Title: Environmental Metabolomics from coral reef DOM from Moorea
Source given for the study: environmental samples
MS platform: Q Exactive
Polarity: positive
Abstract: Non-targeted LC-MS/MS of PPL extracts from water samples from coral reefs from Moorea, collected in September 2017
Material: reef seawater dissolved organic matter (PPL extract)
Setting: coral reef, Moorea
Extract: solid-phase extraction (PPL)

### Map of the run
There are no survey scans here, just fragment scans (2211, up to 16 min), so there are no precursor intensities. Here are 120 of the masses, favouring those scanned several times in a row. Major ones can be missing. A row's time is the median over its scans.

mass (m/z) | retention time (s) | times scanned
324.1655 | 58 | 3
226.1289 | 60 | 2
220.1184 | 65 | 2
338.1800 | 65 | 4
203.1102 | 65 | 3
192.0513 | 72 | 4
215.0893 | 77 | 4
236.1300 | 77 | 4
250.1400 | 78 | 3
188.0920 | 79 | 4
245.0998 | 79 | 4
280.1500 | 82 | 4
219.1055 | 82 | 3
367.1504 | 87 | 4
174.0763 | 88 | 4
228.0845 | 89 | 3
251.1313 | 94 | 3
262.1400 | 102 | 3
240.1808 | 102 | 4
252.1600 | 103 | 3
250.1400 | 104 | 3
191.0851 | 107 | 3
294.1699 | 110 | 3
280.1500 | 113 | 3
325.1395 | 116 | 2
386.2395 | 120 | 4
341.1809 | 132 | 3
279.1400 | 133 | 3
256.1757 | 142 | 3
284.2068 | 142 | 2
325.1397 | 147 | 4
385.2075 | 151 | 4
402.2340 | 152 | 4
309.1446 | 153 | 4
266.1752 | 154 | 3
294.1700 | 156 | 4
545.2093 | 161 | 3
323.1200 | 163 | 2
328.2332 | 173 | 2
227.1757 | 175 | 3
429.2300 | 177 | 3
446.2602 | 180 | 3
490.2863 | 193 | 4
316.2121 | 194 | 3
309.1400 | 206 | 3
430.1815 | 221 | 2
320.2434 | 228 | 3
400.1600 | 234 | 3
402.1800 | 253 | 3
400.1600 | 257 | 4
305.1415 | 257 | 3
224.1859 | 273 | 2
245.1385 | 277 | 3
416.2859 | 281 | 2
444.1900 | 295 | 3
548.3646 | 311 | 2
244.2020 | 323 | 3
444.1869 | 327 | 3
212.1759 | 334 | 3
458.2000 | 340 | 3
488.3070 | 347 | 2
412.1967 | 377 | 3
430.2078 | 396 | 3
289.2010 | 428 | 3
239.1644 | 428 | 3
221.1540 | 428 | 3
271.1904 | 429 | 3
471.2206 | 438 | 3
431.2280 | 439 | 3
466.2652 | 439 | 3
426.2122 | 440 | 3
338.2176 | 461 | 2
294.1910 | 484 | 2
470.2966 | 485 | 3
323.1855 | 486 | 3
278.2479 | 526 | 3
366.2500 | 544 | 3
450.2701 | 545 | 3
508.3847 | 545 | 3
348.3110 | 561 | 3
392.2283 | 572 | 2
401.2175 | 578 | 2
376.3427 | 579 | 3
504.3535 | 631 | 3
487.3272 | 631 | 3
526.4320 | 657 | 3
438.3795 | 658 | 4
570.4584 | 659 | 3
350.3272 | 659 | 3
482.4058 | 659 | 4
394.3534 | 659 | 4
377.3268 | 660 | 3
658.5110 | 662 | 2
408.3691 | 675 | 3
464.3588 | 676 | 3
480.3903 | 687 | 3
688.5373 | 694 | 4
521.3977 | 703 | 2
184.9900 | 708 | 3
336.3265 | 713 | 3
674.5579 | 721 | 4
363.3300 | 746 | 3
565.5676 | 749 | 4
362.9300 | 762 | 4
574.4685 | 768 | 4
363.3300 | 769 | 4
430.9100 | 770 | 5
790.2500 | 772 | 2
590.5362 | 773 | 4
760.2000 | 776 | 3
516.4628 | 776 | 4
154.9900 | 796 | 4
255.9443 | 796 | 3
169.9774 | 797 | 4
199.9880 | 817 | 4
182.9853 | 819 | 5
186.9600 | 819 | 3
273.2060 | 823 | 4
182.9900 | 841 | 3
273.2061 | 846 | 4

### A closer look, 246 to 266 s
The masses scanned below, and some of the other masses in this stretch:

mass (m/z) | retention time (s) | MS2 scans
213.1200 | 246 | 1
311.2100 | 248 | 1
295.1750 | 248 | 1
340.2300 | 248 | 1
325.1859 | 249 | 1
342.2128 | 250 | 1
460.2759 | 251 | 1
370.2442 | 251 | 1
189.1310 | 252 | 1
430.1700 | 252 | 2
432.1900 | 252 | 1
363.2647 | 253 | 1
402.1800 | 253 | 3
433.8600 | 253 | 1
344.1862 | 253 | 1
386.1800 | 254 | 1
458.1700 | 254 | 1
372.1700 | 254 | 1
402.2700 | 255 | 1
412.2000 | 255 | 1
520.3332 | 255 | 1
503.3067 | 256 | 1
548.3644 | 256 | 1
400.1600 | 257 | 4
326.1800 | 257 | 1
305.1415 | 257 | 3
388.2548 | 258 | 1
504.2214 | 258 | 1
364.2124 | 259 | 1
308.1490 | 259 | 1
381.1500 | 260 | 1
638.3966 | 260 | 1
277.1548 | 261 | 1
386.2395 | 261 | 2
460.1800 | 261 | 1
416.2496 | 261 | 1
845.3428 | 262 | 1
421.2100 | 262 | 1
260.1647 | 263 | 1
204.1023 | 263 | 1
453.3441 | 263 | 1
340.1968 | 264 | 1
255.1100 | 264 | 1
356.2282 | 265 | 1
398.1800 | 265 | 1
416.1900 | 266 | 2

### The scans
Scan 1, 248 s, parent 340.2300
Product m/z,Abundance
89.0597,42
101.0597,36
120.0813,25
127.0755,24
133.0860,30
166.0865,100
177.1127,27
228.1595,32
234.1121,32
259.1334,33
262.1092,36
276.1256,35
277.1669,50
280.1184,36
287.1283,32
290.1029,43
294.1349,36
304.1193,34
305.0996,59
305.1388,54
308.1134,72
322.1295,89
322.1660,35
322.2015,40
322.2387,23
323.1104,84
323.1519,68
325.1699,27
Small ions: 166.0865 C9H12NO2+, 133.0860 C6H13O3+, 127.0755 C7H11O2+, 120.0813 C8H10N+, 101.0597 C5H9O2+, 89.0597 C4H9O2+. No formula scored well. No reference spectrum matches.

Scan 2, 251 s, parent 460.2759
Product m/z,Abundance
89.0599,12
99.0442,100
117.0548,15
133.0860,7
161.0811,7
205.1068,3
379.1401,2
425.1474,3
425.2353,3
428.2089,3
Likely formula C19H38O11 ([M+NH4]+, ion C19H42NO11+). Estimated probability 0.88.
Peak assignments:
- m/z 89.0599 C4H9O2+
- m/z 99.0442 C5H7O2+
- m/z 117.0548 C5H9O3+
- m/z 133.0860 C6H13O3+
- m/z 161.0811 C7H13O4+

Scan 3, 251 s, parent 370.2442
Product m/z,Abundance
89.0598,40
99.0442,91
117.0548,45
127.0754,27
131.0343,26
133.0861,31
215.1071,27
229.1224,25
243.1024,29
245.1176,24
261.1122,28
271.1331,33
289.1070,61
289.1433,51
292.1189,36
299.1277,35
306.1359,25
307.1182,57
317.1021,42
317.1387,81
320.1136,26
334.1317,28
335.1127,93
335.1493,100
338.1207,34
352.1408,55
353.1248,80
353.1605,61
The ion is C16H36NO8+. This scan alone may not settle the call. Some main peaks are unassigned, so the spectrum may be mixed.

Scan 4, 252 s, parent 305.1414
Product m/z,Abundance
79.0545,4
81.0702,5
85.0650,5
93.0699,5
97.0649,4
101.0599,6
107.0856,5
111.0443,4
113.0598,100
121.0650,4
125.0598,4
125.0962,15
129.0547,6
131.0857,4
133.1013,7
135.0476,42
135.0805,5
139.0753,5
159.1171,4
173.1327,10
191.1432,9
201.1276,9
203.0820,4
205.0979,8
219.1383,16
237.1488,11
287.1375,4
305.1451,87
Small ions: 173.1327 C13H17+, 133.1013 C10H13+, 129.0547 C6H9O3+, 125.0962 C8H13O+, 113.0598 C6H9O2+, 101.0599 C5H9O2+, 93.0699 C7H9+. Tentative formulas, best first: C14H25O5S+ 0.50. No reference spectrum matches.

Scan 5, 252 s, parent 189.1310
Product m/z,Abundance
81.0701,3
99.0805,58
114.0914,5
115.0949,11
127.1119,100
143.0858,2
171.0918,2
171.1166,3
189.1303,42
Likely formula C10H21OS ([M]+, ion C10H21OS+). Estimated probability 0.80.
Candidates for C10H21OS [M]+, with the chance of each:
- CCCCCC(=O)CC[S+](C)C (in silico), p=15%
- not listed, p=85%
Peak assignments:
- m/z 99.0805 C6H11O+ (loss of C4H10S)
- m/z 127.1119 C8H15O+ (loss of C2H6S)
- m/z 189.1303 C10H21OS+ (precursor)

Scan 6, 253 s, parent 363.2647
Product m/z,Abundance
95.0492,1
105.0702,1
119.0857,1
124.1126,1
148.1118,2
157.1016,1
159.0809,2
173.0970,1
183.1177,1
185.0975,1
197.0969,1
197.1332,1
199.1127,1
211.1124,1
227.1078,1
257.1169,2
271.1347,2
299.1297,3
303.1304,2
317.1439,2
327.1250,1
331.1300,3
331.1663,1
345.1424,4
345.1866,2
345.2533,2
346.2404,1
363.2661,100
Mass differences fit H2O to 345.2533. Small ions: 157.1016 C12H13+, 148.1118 C10H14N+, 124.1126 C8H14N+, 119.0857 C9H11+, 105.0702 C8H9+, 95.0492 C6H7O+. No formula scored well. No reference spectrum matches.

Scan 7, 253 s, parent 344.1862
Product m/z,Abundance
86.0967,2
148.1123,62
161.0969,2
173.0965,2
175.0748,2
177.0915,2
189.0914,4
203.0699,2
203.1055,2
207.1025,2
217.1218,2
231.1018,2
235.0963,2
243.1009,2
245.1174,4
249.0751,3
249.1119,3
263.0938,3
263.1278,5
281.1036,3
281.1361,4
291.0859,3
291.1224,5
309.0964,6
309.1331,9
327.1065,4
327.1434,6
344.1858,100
Best ion formula, uncertain: C20H26NO4+. Estimated probability 0.85.
Peak assignments:
- m/z 148.1123 C10H14N+
- m/z 189.0914 C12H13O2+
- m/z 245.1174 C15H17O3+ (loss of C5H9NO)
- m/z 249.1119 C14H17O4+ (loss of C6H9N)
- m/z 263.1278 C15H19O4+ (loss of C5H7N)
- m/z 344.1858 C20H26NO4+ (precursor)

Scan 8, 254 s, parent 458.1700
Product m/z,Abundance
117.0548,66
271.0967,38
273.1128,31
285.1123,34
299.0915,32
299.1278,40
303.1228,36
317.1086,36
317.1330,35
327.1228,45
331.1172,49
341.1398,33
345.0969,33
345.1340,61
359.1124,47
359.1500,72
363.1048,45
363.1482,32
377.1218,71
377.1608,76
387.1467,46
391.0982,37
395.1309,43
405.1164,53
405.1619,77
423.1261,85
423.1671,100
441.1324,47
Small ions: 117.0548 C5H9O3+. No formula scored well. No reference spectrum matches.

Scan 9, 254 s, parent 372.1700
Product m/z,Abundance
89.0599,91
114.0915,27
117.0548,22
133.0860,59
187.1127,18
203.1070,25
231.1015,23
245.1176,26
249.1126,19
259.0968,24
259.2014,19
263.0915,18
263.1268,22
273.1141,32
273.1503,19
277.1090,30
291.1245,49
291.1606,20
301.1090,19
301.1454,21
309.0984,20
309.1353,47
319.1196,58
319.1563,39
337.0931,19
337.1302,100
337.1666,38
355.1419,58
Reads as calcium adduct ion (CaC16H30NO6+). Estimated probability 0.80.

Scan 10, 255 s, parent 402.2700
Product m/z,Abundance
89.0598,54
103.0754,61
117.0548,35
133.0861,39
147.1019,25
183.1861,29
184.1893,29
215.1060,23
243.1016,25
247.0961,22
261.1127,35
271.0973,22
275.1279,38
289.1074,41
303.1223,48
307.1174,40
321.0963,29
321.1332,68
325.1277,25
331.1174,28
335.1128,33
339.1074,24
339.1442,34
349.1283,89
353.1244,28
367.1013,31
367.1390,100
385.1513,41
The ion is C17H40NO9+. Some main peaks are unassigned, so the spectrum may be mixed.

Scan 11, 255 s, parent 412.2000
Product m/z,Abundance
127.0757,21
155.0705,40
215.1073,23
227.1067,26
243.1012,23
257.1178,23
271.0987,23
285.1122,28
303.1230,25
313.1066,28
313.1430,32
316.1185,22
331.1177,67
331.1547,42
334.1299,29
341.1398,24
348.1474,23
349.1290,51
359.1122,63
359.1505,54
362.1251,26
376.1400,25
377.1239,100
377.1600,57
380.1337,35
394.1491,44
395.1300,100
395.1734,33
Mass differences fit NH3 to 395.1734. Small ions: 155.0705 C8H11O3+, 127.0757 C7H11O2+. No formula scored well. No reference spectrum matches.

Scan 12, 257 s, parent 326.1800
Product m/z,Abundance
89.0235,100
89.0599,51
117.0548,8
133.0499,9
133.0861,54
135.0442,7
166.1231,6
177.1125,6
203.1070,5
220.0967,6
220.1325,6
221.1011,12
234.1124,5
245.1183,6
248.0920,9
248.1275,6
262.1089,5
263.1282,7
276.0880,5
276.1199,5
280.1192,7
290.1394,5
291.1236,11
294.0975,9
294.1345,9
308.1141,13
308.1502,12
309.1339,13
[M+NH4]+ of C13H24O8; best candidate, uncertain: 1,3,6,9,12,15,18-heptaoxacycloicosan-2-one, O=C1OCCOCCOCCOCCOCCOCCO1. This scan alone may not settle the call. Estimated probability 0.60.
Candidates for C13H24O8 [M+NH4]+, with the chance of each:
- 1,3,6,9,12,15,18-heptaoxacycloicosan-2-one, O=C1OCCOCCOCCOCCOCCOCCO1, p=60%
- not listed, p=40%
Peak assignments:
- m/z 89.0235 C3H5O3+
- m/z 89.0599 C4H9O2+
- m/z 117.0548 C5H9O3+
- m/z 133.0499 C5H9O4+
- m/z 133.0861 C6H13O3+
- m/z 135.0442 C8H7O2+
- m/z 166.1231 C10H16NO+
- m/z 177.1125 C8H17O4+

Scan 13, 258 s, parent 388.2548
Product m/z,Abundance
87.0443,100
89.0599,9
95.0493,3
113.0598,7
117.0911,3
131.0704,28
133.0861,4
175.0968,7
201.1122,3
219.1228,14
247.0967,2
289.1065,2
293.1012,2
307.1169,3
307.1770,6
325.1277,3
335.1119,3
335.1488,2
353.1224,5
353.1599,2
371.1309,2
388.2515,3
[M+NH4]+ of C16H34O9; best candidate, uncertain: Octaethylene glycol, OCCOCCOCCOCCOCCOCCOCCOCCO. Estimated probability 0.56.
Candidates for C16H34O9 [M+NH4]+, with the chance of each:
- Octaethylene glycol, OCCOCCOCCOCCOCCOCCOCCOCCO, p=56%
- not listed, p=44%
Peak assignments:
- m/z 87.0443 C4H7O2+
- m/z 89.0599 C4H9O2+
- m/z 113.0598 C6H9O2+
- m/z 131.0704 C6H11O3+
- m/z 133.0861 C6H13O3+
- m/z 175.0968 C8H15O4+
- m/z 388.2515 C16H38NO9+ (precursor)

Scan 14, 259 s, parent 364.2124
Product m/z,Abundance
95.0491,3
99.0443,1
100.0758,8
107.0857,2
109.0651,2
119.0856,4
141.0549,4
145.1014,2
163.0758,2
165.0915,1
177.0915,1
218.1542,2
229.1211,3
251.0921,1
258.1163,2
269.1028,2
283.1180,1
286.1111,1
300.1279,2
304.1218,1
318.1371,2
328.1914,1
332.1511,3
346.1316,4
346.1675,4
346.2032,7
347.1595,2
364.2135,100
The ion is C20H30NO5+. Estimated probability 0.97.
Peak assignments:
- m/z 95.0491 C6H7O+
- m/z 99.0443 C5H7O2+
- m/z 100.0758 C5H10NO+
- m/z 107.0857 C8H11+
- m/z 109.0651 C7H9O+
- m/z 119.0856 C9H11+
- m/z 141.0549 C7H9O3+
- m/z 145.1014 C11H13+
- m/z 163.0758 C10H11O2+
- m/z 165.0915 C10H13O2+
- m/z 177.0915 C11H13O2+
- m/z 218.1542 C14H20NO+
- m/z 251.0921 C13H15O5+
- m/z 328.1914 C20H26NO3+ (loss of 2 H2O)
- m/z 364.2135 C20H30NO5+ (precursor)

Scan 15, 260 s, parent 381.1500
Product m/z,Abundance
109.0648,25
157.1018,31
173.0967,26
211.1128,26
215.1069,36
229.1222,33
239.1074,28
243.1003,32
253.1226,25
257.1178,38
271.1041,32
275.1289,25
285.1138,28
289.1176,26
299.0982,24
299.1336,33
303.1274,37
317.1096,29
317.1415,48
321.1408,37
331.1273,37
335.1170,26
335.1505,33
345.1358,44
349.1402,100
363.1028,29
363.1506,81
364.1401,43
Reads as calcium adduct ion (CaC14H31NO6S+). Estimated probability 0.53.

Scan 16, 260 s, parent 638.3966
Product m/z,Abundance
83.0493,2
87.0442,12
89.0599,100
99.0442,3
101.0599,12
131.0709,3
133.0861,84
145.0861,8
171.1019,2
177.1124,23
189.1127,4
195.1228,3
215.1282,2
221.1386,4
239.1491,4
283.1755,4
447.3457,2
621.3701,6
Likely formula C27H56O15 ([M+NH4]+, ion C27H60NO15+). Estimated probability 0.96. Class: Glycerolipids.
Candidates for C27H56O15 [M+NH4]+, with the chance of each:
- OCCOCCOCCOCCOCCOCCOCCOCCOCCOCCOCCOCOCCOCCO, p=11%
- OCCOCCOCCOCCOCCOCCOCC(O)COCCOCCOCCOCCOCCOCCO (in silico), p=10%
- not listed, p=79%
Peak assignments:
- m/z 87.0442 C4H7O2+
- m/z 89.0599 C4H9O2+
- m/z 101.0599 C5H9O2+
- m/z 133.0861 C6H13O3+
- m/z 145.0861 C7H13O3+
- m/z 177.1124 C8H17O4+
- m/z 239.1491 C10H23O6+
- m/z 621.3701 C27H57O15+ (loss of NH3)

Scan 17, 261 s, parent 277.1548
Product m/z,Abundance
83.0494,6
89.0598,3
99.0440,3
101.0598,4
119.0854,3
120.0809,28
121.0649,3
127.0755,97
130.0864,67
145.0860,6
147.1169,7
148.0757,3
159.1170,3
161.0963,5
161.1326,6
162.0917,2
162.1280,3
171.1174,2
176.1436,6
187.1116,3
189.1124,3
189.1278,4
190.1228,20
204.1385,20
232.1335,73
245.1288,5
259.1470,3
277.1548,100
Best ion formula, uncertain: C15H21N2O3+. This scan alone may not settle the call. Estimated probability 0.71.
Peak assignments:
- m/z 83.0494 C5H7O+
- m/z 101.0598 C5H9O2+
- m/z 120.0809 C8H10N+
- m/z 127.0755 C7H11O2+
- m/z 130.0864 C6H12NO2+
- m/z 145.0860 C7H13O3+
- m/z 147.1169 C11H15+
- m/z 161.0963 C11H13O+
- m/z 161.1326 C12H17+
- m/z 176.1436 C12H18N+
- m/z 189.1278 C13H17O+ (loss of C2H4N2O2)
- m/z 190.1228 C12H16NO+ (loss of C3H5NO2)
- m/z 204.1385 C13H18NO+ (loss of C2H3NO2)
- m/z 232.1335 C14H18NO2+ (loss of CH3NO)
- m/z 245.1288 C14H17N2O2+ (loss of CH4O)
- m/z 277.1548 C15H21N2O3+ (precursor)

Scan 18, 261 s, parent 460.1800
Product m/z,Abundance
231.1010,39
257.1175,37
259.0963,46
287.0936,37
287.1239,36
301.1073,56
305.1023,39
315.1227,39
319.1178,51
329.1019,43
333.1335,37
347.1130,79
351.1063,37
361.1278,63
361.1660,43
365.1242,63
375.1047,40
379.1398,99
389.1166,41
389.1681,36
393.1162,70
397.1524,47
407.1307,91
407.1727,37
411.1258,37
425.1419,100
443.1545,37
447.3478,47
The ion is C20H30NO11+. Estimated probability 0.99.
Peak assignments:
- m/z 231.1010 C14H15O3+
- m/z 301.1073 C17H17O5+
- m/z 315.1227 C18H19O5+
- m/z 319.1178 C17H19O6+
- m/z 329.1019 C18H17O6+
- m/z 333.1335 C18H21O6+
- m/z 347.1130 C18H19O7+
- m/z 361.1278 C19H21O7+
- m/z 365.1242 C18H21O8+
- m/z 379.1398 C19H23O8+
- m/z 389.1681 C17H27NO9+•
- m/z 443.1545 C20H27O11+ (loss of NH3)

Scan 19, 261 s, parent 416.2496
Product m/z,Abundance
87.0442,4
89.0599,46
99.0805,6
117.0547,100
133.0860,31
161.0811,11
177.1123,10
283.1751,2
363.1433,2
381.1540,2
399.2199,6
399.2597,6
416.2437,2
[M+NH4]+ of C17H34O10; a weak lead is COC(=O)COCCOCCOCCOCCOCCOCCOCCO or something close to it. Estimated probability 0.52. Class: Carboxylic acids and derivatives.
Candidates for C17H34O10 [M+NH4]+, with the chance of each:
- COC(=O)COCCOCCOCCOCCOCCOCCOCCO, p=38%
- not listed, p=62%
Peak assignments:
- m/z 87.0442 C4H7O2+
- m/z 89.0599 C4H9O2+
- m/z 99.0805 C6H11O+
- m/z 117.0547 C5H9O3+
- m/z 133.0860 C6H13O3+
- m/z 161.0811 C7H13O4+
- m/z 177.1123 C8H17O4+

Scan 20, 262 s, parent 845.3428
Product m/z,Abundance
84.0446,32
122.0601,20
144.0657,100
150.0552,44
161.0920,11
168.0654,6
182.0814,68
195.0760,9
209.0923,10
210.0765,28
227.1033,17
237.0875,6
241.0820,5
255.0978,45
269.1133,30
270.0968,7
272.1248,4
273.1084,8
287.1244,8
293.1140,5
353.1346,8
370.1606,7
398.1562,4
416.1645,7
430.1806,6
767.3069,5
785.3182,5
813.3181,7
Small ions: 168.0654 C8H10NO3+, 161.0920 C6H13N2O3+, 144.0657 C6H10NO3+, 122.0601 C7H8NO+, 84.0446 C4H6NO+. No formula scored well. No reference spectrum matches.

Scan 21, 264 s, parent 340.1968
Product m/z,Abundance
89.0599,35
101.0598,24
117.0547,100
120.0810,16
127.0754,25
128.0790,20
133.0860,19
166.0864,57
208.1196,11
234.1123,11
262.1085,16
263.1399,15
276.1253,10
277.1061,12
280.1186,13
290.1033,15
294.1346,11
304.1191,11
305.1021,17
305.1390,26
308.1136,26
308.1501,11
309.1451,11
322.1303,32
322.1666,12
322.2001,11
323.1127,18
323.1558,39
Small ions: 133.0860 C6H13O3+, 127.0754 C7H11O2+, 120.0810 C8H10N+, 117.0547 C5H9O3+, 101.0598 C5H9O2+, 89.0599 C4H9O2+. No formula scored well. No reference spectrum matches.

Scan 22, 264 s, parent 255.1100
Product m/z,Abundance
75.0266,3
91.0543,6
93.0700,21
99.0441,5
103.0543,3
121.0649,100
Small ions: 121.0649 C8H9O+, 93.0700 C7H9+, 91.0543 C7H7+. No formula scored well. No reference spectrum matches.

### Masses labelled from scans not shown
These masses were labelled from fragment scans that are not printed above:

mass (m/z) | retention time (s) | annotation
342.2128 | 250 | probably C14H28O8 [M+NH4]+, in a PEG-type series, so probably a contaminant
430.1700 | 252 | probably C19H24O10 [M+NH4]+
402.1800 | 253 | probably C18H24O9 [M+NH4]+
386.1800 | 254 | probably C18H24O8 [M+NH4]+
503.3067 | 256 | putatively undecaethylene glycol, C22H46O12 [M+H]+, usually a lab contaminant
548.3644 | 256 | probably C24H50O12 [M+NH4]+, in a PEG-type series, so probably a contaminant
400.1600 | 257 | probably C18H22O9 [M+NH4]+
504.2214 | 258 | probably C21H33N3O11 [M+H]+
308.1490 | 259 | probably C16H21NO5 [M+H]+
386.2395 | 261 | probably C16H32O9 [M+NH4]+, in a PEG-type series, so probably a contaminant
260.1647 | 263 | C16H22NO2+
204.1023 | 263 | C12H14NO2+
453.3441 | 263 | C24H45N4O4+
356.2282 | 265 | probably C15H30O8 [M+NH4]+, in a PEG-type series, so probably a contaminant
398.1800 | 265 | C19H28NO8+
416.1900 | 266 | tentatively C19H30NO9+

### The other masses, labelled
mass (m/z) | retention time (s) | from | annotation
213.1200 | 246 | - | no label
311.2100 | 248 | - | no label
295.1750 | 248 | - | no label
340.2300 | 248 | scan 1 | no label
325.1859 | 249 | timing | probably [M+H]+ of the molecule that gives 342.2128 (C14H28O8), in a PEG-type series, so probably a contaminant
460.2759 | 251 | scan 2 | probably C19H38O11 [M+NH4]+, in a PEG-type series, so probably a contaminant
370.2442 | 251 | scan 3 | probably C16H36NO8+ (the spectrum may be mixed)
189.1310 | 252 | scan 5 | probably C10H21OS [M]+
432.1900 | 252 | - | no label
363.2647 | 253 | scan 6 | no label
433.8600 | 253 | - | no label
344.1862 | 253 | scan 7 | tentatively C20H26NO4+
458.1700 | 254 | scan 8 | no label
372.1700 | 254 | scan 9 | probably a calcium adduct ion
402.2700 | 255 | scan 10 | probably C17H40NO9+ (the spectrum may be mixed)
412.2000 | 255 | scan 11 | no label
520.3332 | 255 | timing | probably [M+NH4]+ of the molecule that gives 503.3067 (putatively undecaethylene glycol), usually a lab contaminant
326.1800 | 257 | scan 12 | tentatively 1,3,6,9,12,15,18-heptaoxacycloicosan-2-one, C13H24O8 [M+NH4]+, usually a lab contaminant
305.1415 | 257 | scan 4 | no label
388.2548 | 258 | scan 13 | tentatively Octaethylene glycol, C16H34O9 [M+NH4]+, usually a lab contaminant
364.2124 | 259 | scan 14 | C20H30NO5+
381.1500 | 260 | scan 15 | probably a calcium adduct ion
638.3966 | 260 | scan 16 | probably C27H56O15 [M+NH4]+
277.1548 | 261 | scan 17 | tentatively C15H21N2O3+
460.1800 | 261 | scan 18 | C20H30NO11+
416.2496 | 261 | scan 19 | tentatively COC(=O)COCCOCCOCCOCCOCCOCCOCCO or an isomer, C17H34O10 [M+NH4]+, usually a lab contaminant
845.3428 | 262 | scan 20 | no label
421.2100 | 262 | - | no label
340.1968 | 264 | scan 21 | no label
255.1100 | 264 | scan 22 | no label

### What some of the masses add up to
- At 250 s, 2 masses probably come from one molecule, C14H28O8, in a PEG-type series, so probably a contaminant: 342.2128 [M+NH4]+ and 325.1859 [M+H]+.
- At 256 s, 2 masses probably come from one molecule, putatively undecaethylene glycol (C22H46O12), usually a lab contaminant: 503.3067 [M+H]+ and 520.3332 [M+NH4]+.